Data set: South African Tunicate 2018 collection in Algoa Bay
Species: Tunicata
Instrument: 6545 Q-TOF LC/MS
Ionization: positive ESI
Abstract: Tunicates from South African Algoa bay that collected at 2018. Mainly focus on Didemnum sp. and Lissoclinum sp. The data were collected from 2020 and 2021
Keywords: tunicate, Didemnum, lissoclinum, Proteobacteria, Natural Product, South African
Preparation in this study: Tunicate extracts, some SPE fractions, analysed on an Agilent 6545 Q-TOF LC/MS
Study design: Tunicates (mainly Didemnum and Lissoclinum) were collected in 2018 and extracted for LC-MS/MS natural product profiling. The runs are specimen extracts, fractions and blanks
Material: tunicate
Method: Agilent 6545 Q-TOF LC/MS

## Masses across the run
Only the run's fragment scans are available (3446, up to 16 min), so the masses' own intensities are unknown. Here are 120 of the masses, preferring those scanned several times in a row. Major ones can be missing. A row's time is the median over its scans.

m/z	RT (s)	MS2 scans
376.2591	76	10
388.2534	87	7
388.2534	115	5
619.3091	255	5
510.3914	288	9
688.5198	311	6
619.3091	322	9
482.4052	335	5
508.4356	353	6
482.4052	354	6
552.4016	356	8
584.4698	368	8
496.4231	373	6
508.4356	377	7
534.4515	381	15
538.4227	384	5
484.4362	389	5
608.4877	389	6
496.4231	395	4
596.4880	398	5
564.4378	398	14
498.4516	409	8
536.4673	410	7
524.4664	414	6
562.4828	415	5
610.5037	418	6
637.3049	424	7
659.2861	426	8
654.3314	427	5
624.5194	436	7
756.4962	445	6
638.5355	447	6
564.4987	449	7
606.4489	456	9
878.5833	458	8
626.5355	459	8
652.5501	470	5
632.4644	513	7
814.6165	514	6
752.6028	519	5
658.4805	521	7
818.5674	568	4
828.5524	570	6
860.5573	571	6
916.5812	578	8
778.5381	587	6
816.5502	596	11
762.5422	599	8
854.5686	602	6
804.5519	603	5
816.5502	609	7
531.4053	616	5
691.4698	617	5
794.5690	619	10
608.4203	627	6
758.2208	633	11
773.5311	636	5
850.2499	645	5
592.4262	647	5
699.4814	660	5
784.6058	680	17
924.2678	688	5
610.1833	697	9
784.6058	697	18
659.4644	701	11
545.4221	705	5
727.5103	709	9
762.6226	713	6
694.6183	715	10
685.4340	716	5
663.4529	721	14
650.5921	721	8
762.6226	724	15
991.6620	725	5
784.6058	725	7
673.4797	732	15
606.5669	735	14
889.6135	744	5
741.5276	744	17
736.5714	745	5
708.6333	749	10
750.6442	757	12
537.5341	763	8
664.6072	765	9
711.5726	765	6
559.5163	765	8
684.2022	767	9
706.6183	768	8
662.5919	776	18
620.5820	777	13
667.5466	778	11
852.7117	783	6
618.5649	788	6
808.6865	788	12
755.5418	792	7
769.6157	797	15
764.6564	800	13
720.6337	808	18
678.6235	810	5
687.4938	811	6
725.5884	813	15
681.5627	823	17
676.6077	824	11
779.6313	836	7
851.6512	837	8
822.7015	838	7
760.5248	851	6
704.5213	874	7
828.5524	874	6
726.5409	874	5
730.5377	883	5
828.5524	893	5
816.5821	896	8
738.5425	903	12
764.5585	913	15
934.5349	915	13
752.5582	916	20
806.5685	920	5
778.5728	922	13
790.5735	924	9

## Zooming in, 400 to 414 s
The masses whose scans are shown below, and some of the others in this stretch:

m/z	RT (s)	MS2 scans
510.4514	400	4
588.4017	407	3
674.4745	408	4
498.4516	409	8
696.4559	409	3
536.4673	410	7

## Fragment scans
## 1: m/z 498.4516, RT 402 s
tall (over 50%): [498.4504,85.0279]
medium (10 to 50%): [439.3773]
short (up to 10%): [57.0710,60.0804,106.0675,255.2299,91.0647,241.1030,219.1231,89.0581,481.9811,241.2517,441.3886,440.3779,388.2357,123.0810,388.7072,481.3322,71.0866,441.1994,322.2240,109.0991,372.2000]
Level 3: CAR 23:0 | C30H59NO4 | [M+H]+. Branching and the place of the chain on the backbone are not determined.
Peak assignments:
m/z 60.0804 C3H10N+
m/z 85.0279 C4H5O2+
m/z 241.2517 C16H33O+
m/z 439.3773 C27H51O4+ (C3H9N lost)
m/z 498.4504 C30H60NO4+ precursor

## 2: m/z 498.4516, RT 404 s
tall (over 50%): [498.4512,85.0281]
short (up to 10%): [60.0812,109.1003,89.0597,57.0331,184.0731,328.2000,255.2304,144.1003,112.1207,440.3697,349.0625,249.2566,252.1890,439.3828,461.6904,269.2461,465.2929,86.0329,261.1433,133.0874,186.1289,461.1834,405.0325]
Ion formula C30H60NO4+; adduct and structure open. Estimated probability 1.00. Class: Fatty Acyls.
Peak assignments:
m/z 57.0331 C3H5O+
m/z 60.0812 C3H10N+
m/z 85.0281 C4H5O2+
m/z 109.1003 C8H13+
m/z 255.2304 C16H31O2+
m/z 498.4512 C30H60NO4+ precursor

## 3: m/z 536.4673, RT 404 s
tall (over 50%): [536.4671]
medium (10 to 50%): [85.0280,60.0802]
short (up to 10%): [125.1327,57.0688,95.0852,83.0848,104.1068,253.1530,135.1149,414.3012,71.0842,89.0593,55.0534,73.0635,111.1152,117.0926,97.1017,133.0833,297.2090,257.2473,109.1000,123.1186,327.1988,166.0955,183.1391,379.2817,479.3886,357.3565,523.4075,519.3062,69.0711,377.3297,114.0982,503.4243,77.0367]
C33H62NO4+; most likely C33H61NO4 as [M+H]+. No structure assigned. Estimated probability 0.72.
Peak assignments:
m/z 55.0534 C4H7+
m/z 57.0688 C4H9+
m/z 60.0802 C3H10N+
m/z 83.0848 C6H11+
m/z 85.0280 C4H5O2+
m/z 95.0852 C7H11+
m/z 97.1017 C7H13+
m/z 104.1068 C5H14NO+
m/z 125.1327 C9H17+
m/z 257.2473 C16H33O2+
m/z 536.4671 C33H62NO4+ precursor

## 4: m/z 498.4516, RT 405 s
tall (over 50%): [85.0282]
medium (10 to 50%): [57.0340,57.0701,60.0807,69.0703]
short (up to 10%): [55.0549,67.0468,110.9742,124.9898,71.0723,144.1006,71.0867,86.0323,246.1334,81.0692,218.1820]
Ion formula C30H60NO4+; adduct and structure open. Estimated probability 1.00. Class: Fatty Acyls.
Peak assignments:
m/z 55.0549 C4H7+
m/z 57.0340 C3H5O+
m/z 57.0701 C4H9+
m/z 60.0807 C3H10N+
m/z 69.0703 C5H9+
m/z 85.0282 C4H5O2+

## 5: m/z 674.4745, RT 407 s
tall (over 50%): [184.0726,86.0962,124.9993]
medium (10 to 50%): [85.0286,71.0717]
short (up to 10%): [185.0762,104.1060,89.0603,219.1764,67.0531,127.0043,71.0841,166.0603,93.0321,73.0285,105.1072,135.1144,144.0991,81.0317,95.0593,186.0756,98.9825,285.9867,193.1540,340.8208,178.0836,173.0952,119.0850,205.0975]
Fragments are those of a phosphatidylcholine. Mass fits PC 28:2, C36H68NO8P, as [M+H]+.
Peak assignments:
m/z 73.0285 C3H5O2+
m/z 85.0286 C4H5O2+
m/z 86.0962 C5H12N+
m/z 104.1060 C5H14NO+
m/z 124.9993 C2H6O4P+

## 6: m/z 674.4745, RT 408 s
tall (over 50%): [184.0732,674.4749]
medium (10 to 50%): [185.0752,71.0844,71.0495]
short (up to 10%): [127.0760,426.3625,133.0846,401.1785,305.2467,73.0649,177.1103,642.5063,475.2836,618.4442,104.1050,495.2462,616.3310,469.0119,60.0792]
[M+H]+ of PC 28:2, C36H68NO8P (rule-based lipid annotation). Sum composition; the individual chains are not resolved.
Peak assignments:
m/z 71.0495 C4H7O+
m/z 73.0649 C4H9O+
m/z 127.0760 C7H11O2+
m/z 305.2467 C20H33O2+
m/z 674.4749 C36H69NO8P+ precursor

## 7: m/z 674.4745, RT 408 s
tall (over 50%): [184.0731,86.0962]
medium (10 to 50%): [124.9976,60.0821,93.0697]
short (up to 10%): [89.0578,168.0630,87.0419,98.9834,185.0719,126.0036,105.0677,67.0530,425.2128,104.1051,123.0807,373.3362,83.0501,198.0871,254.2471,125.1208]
phosphatidylcholine; PC 28:2; C36H68NO8P; [M+H]+.
Peak assignments:
m/z 86.0962 C5H12N+
m/z 93.0697 C7H9+
m/z 98.9834 H4O4P+

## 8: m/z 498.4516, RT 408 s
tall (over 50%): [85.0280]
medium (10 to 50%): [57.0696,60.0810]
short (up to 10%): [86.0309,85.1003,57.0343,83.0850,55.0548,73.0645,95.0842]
Ion formula C30H60NO4+; adduct and structure open. Estimated probability 1.00. Class: Fatty Acyls.
Peak assignments:
m/z 57.0343 C3H5O+
m/z 57.0696 C4H9+
m/z 60.0810 C3H10N+
m/z 85.0280 C4H5O2+
m/z 85.1003 C6H13+

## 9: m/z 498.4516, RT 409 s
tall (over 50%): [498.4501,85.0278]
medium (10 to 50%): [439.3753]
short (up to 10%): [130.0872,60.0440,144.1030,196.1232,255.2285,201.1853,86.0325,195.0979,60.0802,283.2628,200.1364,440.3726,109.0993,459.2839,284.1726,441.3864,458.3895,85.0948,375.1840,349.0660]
Fragments are those of a acylcarnitine. Mass fits CAR 23:0, C30H59NO4, as [M+H]+.
Peak assignments:
m/z 60.0440 C2H6NO+
m/z 60.0802 C3H10N+
m/z 85.0278 C4H5O2+
m/z 201.1853 C12H25O2+
m/z 283.2628 C18H35O2+
m/z 440.3726 C26H50NO4+ (C4H10 lost)
m/z 498.4501 C30H60NO4+ precursor

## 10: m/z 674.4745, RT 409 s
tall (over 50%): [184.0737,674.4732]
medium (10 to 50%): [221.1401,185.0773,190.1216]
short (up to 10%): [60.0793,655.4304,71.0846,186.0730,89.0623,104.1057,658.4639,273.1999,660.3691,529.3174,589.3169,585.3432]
[M+H]+ of PC 28:2, C36H68NO8P (rule-based lipid annotation).
Peak assignments:
m/z 71.0846 C5H11+
m/z 190.1216 C12H16NO+
m/z 674.4732 C36H69NO8P+ precursor

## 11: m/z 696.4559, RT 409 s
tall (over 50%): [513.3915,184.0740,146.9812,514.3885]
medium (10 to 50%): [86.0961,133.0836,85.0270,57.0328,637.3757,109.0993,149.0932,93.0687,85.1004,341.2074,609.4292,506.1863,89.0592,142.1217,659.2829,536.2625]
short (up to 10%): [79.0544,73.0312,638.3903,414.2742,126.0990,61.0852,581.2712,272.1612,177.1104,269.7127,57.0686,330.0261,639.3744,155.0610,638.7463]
Elutes with scan 5, and together they fit one molecule, C36H68NO8P, as [M+H]+ there and [M+Na]+ here. So this ion is probably C36H68NNaO8P+.
Peak assignments:
m/z 57.0328 C3H5O+
m/z 79.0544 C6H7+
m/z 85.1004 C6H13+
m/z 86.0961 C5H12N+
m/z 142.1217 C8H16NO+
m/z 146.9812 C2H5NaO4P+
m/z 149.0932 C8H14NaO+
m/z 609.4292 C35H62O6P+

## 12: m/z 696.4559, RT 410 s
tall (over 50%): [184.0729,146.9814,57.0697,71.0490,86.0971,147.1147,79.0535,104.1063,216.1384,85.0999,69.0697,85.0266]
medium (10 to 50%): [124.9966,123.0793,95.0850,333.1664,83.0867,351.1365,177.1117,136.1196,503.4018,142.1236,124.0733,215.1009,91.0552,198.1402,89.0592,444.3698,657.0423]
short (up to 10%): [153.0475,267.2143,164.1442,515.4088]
Appears at about the same time as scan 5, and together they fit one molecule, C36H68NO8P, as [M+H]+ there and [M+Na]+ here. The ion is then C36H68NNaO8P+.
Peak assignments:
m/z 57.0697 C4H9+
m/z 69.0697 C5H9+
m/z 71.0490 C4H7O+
m/z 79.0535 C6H7+
m/z 85.0266 C2H6NaO2+
m/z 86.0971 C5H12N+
m/z 95.0850 C7H11+
m/z 104.1063 C5H14NO+
m/z 124.0733 C5H11NNaO+
m/z 146.9814 C2H5NaO4P+
m/z 164.1442 C11H18N+
m/z 216.1384 C14H18NO+
m/z 444.3698 C25H50NO5+

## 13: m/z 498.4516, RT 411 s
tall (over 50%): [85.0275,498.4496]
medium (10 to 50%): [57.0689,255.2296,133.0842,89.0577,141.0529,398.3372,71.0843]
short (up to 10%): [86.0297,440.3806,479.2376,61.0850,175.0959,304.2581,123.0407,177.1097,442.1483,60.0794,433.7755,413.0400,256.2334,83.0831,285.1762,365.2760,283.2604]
Ion formula probably C30H60NO4+. Estimated probability 0.81. Class: Fatty Acyls.
Peak assignments:
m/z 57.0689 C4H9+
m/z 85.0275 C4H5O2+
m/z 175.0959 C8H15O4+
m/z 498.4496 C30H60NO4+ precursor

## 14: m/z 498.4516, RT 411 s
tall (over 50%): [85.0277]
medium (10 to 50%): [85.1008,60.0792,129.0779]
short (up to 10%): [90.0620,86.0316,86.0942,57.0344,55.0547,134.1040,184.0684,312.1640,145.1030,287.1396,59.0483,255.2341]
Ion formula probably C30H60NO4+. Estimated probability 0.88. Class: Fatty Acyls.
Peak assignments:
m/z 55.0547 C4H7+
m/z 57.0344 C3H5O+
m/z 85.0277 C4H5O2+
m/z 85.1008 C6H13+

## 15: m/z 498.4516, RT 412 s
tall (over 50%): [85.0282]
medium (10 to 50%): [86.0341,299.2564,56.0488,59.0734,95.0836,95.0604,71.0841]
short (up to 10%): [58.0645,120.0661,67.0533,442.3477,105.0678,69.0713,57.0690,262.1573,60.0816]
Ion formula probably C30H60NO4+. Estimated probability 0.74. Class: Fatty Acyls.
Peak assignments:
m/z 56.0488 C3H6N+
m/z 58.0645 C3H8N+
m/z 67.0533 C5H7+
m/z 85.0282 C4H5O2+
m/z 120.0661 C4H10NO3+
m/z 299.2564 C18H35O3+

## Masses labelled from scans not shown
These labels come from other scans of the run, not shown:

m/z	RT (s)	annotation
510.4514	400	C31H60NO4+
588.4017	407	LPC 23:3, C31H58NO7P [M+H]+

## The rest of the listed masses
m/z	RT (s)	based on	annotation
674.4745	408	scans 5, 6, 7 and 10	PC 28:2, C36H68NO8P [M+H]+
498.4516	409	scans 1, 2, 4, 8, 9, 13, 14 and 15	CAR 23:0, C30H59NO4 [M+H]+
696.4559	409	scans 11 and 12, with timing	probably [M+Na]+ of the molecule that gives 674.4745 (PC 28:2)
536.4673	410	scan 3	probably C33H61NO4 [M+H]+

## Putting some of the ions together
- At 408 s, 2 masses probably come from one molecule, PC 28:2 (C36H68NO8P): 674.4745 [M+H]+ and 696.4559 [M+Na]+.